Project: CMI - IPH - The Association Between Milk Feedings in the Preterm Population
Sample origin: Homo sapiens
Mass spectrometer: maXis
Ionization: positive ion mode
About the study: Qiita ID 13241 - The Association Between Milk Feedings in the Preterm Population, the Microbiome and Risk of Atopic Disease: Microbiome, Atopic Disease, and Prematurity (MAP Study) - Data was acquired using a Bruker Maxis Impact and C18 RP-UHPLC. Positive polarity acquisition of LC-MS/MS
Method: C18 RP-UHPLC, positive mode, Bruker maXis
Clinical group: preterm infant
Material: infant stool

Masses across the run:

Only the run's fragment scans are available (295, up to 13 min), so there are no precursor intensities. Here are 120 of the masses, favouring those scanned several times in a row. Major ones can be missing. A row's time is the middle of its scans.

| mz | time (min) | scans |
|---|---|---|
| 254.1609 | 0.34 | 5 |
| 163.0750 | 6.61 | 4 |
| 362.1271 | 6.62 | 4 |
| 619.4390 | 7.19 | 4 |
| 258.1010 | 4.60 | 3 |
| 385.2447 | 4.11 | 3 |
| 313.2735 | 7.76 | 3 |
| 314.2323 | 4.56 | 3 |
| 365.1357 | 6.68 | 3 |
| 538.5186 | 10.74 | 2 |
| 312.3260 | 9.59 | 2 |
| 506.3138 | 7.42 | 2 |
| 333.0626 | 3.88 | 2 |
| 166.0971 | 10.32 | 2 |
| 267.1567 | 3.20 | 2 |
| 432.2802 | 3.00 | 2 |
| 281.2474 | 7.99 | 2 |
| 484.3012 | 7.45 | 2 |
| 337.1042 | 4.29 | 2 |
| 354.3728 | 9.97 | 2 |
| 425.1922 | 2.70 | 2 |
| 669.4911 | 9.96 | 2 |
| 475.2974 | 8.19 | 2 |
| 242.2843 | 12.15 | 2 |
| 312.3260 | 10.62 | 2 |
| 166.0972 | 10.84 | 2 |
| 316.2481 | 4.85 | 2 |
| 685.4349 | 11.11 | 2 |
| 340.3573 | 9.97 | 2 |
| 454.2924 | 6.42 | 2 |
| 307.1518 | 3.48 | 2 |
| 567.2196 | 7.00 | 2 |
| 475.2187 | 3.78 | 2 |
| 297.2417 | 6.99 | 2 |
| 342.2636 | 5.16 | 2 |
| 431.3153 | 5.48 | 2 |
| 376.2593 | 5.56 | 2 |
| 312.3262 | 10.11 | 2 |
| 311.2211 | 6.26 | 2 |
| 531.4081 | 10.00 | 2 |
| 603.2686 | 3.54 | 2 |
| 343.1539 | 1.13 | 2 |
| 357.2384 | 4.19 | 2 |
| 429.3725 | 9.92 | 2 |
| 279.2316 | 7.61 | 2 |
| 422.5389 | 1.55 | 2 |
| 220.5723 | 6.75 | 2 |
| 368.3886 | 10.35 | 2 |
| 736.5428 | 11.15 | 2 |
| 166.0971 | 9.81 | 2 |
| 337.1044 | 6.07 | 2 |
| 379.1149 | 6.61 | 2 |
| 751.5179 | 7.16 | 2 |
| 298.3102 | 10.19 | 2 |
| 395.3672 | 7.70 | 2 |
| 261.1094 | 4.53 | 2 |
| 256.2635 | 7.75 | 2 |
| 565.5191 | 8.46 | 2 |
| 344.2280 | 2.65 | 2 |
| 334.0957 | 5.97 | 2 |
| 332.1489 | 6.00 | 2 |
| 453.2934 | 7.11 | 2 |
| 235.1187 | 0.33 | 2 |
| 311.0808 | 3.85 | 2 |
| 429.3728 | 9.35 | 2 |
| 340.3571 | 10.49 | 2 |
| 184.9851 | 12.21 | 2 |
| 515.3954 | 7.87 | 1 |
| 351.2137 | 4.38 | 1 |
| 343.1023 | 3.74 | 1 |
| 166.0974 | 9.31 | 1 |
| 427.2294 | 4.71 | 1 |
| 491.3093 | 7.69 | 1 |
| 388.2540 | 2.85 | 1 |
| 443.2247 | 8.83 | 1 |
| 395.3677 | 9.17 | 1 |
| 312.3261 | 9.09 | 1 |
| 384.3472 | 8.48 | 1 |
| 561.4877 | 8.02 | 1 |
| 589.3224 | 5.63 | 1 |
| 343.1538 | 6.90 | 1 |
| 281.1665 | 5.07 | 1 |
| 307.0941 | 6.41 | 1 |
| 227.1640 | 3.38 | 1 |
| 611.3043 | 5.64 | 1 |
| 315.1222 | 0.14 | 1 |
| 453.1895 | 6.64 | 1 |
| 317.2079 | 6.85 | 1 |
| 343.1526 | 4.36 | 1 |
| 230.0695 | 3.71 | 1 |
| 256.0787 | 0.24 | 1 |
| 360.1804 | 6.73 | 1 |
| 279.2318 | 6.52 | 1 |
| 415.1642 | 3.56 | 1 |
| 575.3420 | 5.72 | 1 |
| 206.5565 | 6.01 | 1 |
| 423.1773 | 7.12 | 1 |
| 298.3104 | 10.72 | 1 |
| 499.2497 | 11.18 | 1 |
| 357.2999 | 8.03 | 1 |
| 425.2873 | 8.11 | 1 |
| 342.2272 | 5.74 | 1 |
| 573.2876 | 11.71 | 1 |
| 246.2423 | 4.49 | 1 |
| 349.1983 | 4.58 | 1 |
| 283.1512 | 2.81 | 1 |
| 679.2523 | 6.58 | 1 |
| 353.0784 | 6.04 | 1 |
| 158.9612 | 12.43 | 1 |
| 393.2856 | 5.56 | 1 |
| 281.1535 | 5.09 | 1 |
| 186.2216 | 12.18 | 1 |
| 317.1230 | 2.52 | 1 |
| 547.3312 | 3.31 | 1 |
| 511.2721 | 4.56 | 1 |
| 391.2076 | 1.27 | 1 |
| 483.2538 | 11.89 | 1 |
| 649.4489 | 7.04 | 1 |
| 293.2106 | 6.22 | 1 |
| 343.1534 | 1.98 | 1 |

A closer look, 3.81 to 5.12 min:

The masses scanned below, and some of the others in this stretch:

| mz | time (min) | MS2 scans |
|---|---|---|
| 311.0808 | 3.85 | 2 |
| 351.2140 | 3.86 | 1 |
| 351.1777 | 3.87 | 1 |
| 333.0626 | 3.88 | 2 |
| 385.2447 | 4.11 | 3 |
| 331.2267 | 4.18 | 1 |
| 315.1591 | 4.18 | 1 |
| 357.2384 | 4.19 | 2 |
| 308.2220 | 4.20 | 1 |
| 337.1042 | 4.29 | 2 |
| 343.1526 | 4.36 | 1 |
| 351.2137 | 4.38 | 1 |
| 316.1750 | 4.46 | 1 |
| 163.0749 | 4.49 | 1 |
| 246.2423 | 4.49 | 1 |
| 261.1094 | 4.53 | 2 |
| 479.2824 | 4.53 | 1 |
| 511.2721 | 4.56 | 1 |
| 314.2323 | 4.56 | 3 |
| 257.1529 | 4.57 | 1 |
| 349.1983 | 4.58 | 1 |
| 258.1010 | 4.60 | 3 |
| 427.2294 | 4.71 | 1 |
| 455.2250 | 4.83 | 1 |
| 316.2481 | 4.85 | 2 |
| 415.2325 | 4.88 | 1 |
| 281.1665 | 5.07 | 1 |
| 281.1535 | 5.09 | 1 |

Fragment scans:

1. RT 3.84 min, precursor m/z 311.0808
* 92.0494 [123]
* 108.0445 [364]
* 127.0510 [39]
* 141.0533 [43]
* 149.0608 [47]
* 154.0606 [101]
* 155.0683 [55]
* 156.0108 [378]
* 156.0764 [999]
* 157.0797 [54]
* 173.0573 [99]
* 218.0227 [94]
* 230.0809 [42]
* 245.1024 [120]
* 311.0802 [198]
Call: [M+H]+ of C12H14N4O4S, probably Sulfadimethoxine, COc1cc(NS(=O)(=O)c2ccc(N)cc2)nc(OC)n1. Estimated probability 0.79.
Chance of each structure for C12H14N4O4S [M+H]+:
- Sulfadimethoxine, COc1cc(NS(=O)(=O)c2ccc(N)cc2)nc(OC)n1 79%
- sulphamoprine, COc1cc(OC)nc(NS(=O)(=O)c2ccc(N)cc2)n1 9%
- Sulfadoxine, COc1ncnc(NS(=O)(=O)c2ccc(N)cc2)c1OC 5%
- other 7%
Fragment ions:
- 92.0494 C6H6N+
- 108.0445 C6H6NO+
- 154.0606 C6H8N3O2+ loss of C6H7NO2S
- 156.0108 C6H6NO2S+ loss of C6H9N3O2
- 156.0764 C6H10N3O2+ loss of C6H5NO2S
- 218.0227 C6H8N3O4S+ loss of C6H7N
- 245.1024 C12H13N4O2+ loss of H2O2S
- 311.0802 precursor

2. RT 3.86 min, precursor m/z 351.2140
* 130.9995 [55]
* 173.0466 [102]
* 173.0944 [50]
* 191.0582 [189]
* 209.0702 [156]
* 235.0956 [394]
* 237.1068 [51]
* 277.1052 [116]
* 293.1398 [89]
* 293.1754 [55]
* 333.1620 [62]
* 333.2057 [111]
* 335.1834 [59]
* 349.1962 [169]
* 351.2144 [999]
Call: Best ion formula, uncertain: C18H32NaO5+. A better scan would help confirm this.

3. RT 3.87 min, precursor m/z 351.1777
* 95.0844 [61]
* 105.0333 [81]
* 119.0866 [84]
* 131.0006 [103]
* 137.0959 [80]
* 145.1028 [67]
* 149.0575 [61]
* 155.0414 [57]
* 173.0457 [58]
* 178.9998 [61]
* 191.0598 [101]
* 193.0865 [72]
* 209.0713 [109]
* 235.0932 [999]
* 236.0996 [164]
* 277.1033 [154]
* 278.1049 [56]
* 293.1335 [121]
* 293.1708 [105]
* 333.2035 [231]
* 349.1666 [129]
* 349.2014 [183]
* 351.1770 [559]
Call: Best ion formula, uncertain: C17H28NaO6+. The call may need more than this one scan. Estimated probability 0.62.
Fragment ions:
- 105.0333 C7H5O+
- 137.0959 C9H13O+
- 149.0575 C7H10NaO2+
- 193.0865 C11H13O3+
- 235.0932 C11H16NaO4+ loss of C6H12O2
- 277.1033 C13H18NaO5+ loss of C4H10O
- 293.1708 C15H26NaO4+ loss of C2H2O2
- 351.1770 precursor

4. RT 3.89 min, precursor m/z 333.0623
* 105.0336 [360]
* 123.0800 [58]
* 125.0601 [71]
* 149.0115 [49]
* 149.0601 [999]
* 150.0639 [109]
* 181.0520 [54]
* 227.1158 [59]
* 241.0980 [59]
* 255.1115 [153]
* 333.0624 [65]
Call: Appears at about the same time as scan 1, and together they fit one molecule, C12H14N4O4S, as [M+H]+ there and [M+Na]+ here. [M+Na]+ of C12H14N4O4S, probably Sulfadimethoxine, COc1cc(NS(=O)(=O)c2ccc(N)cc2)nc(OC)n1. Estimated probability 0.74. Class: Benzene and substituted derivatives. This ion alone may not settle the call.
Fragment ions:
- 105.0336 C7H5O+
- 123.0800 C8H11O+
- 125.0601 C7H9O2+
- 149.0601 C9H9O2+ loss of C3H5N4NaO2S
- 333.0624 precursor

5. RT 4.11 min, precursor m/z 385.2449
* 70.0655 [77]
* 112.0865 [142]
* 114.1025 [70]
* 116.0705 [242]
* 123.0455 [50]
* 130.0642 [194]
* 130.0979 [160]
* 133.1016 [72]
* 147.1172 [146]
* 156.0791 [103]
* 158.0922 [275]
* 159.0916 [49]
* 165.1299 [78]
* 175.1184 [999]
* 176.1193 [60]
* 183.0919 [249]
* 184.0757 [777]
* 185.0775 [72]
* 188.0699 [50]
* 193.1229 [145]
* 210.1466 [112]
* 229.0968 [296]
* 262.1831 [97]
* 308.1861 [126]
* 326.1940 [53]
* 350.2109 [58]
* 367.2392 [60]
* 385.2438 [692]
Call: By mass alone: 158.0922 C6H12N3O2+, 147.1172 C11H15+, 133.1016 C10H13+, 116.0705 C5H10NO2+, 114.1025 C5H12N3+, 112.0865 C5H10N3+, 70.0655 C4H8N+. Tentative formulas, best first: C18H33N4O5+, score 0.09. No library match.

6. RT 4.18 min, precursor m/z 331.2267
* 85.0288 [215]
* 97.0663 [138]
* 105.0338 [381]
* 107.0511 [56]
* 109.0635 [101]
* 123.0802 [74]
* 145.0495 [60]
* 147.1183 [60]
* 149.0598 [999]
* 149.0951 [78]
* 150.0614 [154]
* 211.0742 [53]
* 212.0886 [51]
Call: Best ion formula, uncertain: C21H31O3+. The call may need more than this one scan. Estimated probability 0.68.
Chance of each structure for C21H30O3 [M+H]+:
- hydroxyprogesterone, CC(=O)C1(O)CCC2C3CCC4=CC(=O)CCC4(C)C3CCC21C 8%
- 16alpha-hydroxyprogesterone, CC(=O)C1C(O)CC2C3CCC4=CC(=O)CCC4(C)C3CCC21C 6%
- 21-hydroxyprogesterone64-85-7, CC12CCC(=O)C=C1CCC1C2CCC2(C)C(C(=O)CO)CCC12 4%
- CC(=O)C1CCC2(O)C3CCC4=CC(=O)CCC4(C)C3CCC12C 3%
- other 79%
Fragment ions:
- 85.0288 C4H5O2+
- 105.0338 C7H5O+
- 123.0802 C8H11O+
- 149.0598 C9H9O2+ loss of C12H22O
- 149.0951 C10H13O+ loss of C11H18O2

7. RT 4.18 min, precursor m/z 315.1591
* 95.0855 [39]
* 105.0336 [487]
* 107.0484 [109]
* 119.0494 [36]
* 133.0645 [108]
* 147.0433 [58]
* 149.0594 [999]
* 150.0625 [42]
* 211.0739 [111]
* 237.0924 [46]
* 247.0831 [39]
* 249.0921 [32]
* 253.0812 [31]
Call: Best ion formula, uncertain: C19H23O4+. Estimated probability 0.58.
Fragment ions:
- 105.0336 C7H5O+
- 107.0484 C7H7O+
- 133.0645 C9H9O+ loss of C10H14O3
- 147.0433 C9H7O2+ loss of C10H16O2
- 149.0594 C9H9O2+ loss of C10H14O2

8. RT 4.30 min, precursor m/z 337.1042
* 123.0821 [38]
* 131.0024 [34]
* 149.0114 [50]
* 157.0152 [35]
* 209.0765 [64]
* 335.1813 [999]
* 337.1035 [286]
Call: Composition C18H18NaO5+; not identified further. This ion alone may not settle the call. Much of the strong signal is not assigned to this ion.

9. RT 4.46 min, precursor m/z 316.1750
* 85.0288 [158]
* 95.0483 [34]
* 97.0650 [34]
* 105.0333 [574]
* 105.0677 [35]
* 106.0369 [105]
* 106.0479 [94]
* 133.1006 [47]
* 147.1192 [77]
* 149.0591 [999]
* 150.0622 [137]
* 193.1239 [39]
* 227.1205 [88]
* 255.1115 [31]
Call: Composition C15H26NO6+; not identified further. A better scan would help confirm this. Estimated probability 0.96.
Fragment ions:
- 85.0288 C4H5O2+
- 105.0333 C7H5O+
- 133.1006 C10H13+ loss of C5H13NO6
- 149.0591 C9H9O2+

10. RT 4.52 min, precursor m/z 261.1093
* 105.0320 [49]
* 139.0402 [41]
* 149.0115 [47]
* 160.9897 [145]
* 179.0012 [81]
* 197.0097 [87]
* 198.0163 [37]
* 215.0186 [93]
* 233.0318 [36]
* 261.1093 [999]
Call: Composition C13H18NaO4+; not identified further. This ion alone may not settle the call.

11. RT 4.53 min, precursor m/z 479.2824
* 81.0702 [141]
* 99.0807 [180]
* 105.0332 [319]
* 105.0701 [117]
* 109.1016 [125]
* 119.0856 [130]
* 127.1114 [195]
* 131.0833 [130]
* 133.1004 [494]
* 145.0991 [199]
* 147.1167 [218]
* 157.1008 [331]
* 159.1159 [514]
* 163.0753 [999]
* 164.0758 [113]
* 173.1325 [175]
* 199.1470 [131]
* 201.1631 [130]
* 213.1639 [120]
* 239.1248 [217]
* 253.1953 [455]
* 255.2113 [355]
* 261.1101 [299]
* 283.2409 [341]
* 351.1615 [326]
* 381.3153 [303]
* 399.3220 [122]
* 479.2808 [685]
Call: By mass alone: 173.1325 C13H17+, 157.1008 C12H13+, 147.1167 C11H15+, 133.1004 C10H13+, 127.1114 C8H15O+, 119.0856 C9H11+, 105.0701 C8H9+, 99.0807 C6H11O+, 81.0702 C6H9+. No formula scored well. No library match.

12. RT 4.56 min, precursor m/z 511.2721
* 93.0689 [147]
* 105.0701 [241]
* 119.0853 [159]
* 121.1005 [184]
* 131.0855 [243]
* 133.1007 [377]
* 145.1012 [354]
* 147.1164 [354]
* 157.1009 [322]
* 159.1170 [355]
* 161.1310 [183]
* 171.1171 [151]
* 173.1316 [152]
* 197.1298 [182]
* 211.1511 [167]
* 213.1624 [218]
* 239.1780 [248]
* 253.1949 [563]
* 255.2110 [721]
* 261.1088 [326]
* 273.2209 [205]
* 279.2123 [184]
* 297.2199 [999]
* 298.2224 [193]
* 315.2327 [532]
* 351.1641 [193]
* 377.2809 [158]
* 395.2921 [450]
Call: Best ion formula, uncertain: C27H43O7S+. A better scan would help confirm this. Estimated probability 0.75.
Fragment ions:
- 93.0689 C7H9+
- 105.0701 C8H9+
- 119.0853 C9H11+
- 121.1005 C9H13+
- 131.0855 C10H11+
- 133.1007 C10H13+
- 145.1012 C11H13+
- 147.1164 C11H15+
- 157.1009 C12H13+
- 159.1170 C12H15+
- 171.1171 C13H15+
- 173.1316 C13H17+
- 211.1511 C13H23S+
- 253.1949 C19H25+
- 255.2110 C19H27+
- 273.2209 C19H29O+
- 297.2199 C21H29O+

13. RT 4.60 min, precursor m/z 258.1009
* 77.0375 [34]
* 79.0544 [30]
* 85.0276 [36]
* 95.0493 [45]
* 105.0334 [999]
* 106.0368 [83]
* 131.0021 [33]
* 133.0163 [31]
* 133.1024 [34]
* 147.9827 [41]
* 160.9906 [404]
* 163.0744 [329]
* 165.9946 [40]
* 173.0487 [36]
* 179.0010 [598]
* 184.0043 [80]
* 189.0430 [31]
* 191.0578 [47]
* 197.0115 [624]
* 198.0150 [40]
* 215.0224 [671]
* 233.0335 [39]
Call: Reads as calcium adduct ion (CaC10H20NO4+). Estimated probability 0.52.

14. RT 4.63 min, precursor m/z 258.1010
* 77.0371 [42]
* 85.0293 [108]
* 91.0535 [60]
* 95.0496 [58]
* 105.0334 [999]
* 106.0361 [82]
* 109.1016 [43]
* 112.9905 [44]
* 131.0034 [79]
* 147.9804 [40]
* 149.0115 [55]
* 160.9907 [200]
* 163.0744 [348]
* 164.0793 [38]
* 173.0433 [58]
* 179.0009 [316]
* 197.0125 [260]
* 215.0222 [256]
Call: Reads as calcium adduct ion (CaC10H20NO4+). Estimated probability 0.52.

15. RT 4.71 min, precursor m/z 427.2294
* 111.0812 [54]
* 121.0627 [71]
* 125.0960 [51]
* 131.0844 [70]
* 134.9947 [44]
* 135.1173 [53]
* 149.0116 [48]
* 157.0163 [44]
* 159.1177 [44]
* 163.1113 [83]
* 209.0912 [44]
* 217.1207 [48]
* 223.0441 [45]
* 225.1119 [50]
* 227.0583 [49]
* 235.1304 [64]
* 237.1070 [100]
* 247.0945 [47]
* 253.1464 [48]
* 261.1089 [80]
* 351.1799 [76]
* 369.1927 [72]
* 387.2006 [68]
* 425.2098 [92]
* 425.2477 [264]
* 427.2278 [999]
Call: By mass alone: 163.1113 C11H15O+, 125.0960 C8H13O+. No formula scored well. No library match.

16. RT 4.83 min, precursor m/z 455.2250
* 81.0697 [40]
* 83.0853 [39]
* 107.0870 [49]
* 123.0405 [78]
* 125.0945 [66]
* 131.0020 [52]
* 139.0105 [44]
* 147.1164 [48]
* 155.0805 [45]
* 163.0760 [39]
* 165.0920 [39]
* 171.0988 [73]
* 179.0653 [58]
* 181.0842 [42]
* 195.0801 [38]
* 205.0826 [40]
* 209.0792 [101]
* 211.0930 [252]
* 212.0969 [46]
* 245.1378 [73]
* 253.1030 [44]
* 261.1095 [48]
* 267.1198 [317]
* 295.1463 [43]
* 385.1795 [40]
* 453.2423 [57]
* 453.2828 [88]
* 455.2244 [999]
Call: Best ion formula, uncertain: C21H36NaO9+. Estimated probability 0.90.
Fragment ions:
- 81.0697 C6H9+
- 83.0853 C6H11+
- 123.0405 C5H8NaO2+
- 125.0945 C6H14NaO+
- 147.1164 C11H15+
- 163.0760 C10H11O2+
- 171.0988 C7H16NaO3+
- 181.0842 C8H14NaO3+
- 195.0801 C14H11O+
- 205.0826 C10H14NaO3+
- 211.0930 C9H16NaO4+
- 245.1378 C12H21O5+
- 261.1095 C13H18NaO4+ loss of C8H18O5
- 267.1198 C12H20NaO5+ loss of C9H16O4
- 455.2244 precursor

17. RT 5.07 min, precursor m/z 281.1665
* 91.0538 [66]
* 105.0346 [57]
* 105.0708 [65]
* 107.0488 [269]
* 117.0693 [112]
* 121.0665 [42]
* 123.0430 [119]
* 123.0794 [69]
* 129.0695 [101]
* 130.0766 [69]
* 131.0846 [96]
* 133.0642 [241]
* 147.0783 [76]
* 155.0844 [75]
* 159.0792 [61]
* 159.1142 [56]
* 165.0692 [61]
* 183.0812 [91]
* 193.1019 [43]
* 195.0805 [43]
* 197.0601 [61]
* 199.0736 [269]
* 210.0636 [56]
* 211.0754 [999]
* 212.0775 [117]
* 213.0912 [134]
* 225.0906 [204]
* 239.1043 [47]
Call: By mass alone: 117.0693 C9H9+, 107.0488 C7H7O+, 91.0538 C7H7+. No formula scored well. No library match.

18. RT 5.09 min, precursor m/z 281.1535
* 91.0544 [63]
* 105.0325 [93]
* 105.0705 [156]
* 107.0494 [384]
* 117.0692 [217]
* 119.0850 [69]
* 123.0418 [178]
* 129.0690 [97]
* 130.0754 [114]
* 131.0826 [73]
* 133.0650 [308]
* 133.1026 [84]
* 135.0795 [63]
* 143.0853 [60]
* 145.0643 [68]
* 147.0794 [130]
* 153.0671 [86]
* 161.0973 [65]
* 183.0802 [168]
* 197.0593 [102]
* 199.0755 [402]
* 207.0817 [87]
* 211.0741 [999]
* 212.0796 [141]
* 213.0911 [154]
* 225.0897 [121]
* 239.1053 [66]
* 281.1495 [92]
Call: Ion C19H21O2+, likely [M+H]+ of C19H20O2; structure open. Estimated probability 0.80.
Chance of each structure for C19H20O2 [M+H]+:
- Oc1ccc2cc1Oc1ccc(cc1)CCCC=CCC2 46%
- other 54%
Fragment ions:
- 91.0544 C7H7+ loss of C12H14O2
- 105.0325 C7H5O+ loss of C12H16O
- 105.0705 C8H9+ loss of C11H12O2
- 107.0494 C7H7O+ loss of C12H14O
- 117.0692 C9H9+ loss of C10H12O2
- 119.0850 C9H11+ loss of C10H10O2
- 129.0690 C10H9+ loss of C9H12O2
- 133.0650 C9H9O+ loss of C10H12O
- 135.0795 C9H11O+ loss of C10H10O
- 143.0853 C11H11+ loss of C8H10O2
- 145.0643 C10H9O+ loss of C9H12O
- 147.0794 C10H11O+ loss of C9H10O
- 183.0802 C13H11O+ loss of C6H10O
- 197.0593 C13H9O2+ loss of C6H12
- 199.0755 C13H11O2+ loss of C6H10
- 211.0741 C14H11O2+ loss of C5H10
- 213.0911 C14H13O2+ loss of C5H8
- 225.0897 C15H13O2+ loss of C4H8

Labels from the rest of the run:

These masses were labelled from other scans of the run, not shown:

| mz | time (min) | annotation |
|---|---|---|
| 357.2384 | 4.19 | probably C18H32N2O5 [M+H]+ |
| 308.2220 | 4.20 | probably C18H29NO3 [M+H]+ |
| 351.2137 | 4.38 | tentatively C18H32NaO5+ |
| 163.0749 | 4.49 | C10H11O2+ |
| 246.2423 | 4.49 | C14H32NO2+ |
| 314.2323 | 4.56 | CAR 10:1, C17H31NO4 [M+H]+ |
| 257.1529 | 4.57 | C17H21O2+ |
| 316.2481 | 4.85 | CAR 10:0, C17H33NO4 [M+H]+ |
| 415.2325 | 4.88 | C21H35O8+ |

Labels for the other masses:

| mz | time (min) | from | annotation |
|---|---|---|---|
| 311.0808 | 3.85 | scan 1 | likely Sulfadimethoxine, C12H14N4O4S [M+H]+, often an added standard |
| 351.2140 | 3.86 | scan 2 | tentatively C18H32NaO5+ |
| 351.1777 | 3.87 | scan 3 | tentatively C17H28NaO6+ |
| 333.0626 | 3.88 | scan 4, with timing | probably [M+Na]+ of the molecule that gives 311.0808 (likely Sulfadimethoxine), often an added standard |
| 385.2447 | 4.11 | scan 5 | unlabelled |
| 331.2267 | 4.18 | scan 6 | tentatively C21H31O3+ |
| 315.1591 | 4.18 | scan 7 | tentatively C19H23O4+ |
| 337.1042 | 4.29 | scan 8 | probably C18H18NaO5+ (the spectrum may be mixed) |
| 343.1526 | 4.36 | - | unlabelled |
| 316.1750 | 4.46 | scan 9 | probably C15H26NO6+ |
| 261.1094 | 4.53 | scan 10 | probably C13H18NaO4+ |
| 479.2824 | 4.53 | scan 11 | unlabelled |
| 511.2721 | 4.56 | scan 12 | tentatively C27H43O7S+ |
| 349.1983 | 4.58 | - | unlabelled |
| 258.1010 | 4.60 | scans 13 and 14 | probably a calcium adduct ion |
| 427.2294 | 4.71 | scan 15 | unlabelled |
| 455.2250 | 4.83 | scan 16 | tentatively C21H36NaO9+ |
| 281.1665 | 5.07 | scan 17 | unlabelled |
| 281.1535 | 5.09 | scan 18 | probably C19H20O2 [M+H]+ |

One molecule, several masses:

- At 3.85 min, 2 masses probably come from one molecule, likely Sulfadimethoxine (C12H14N4O4S), often an added standard: 311.0808 [M+H]+ and 333.0626 [M+Na]+.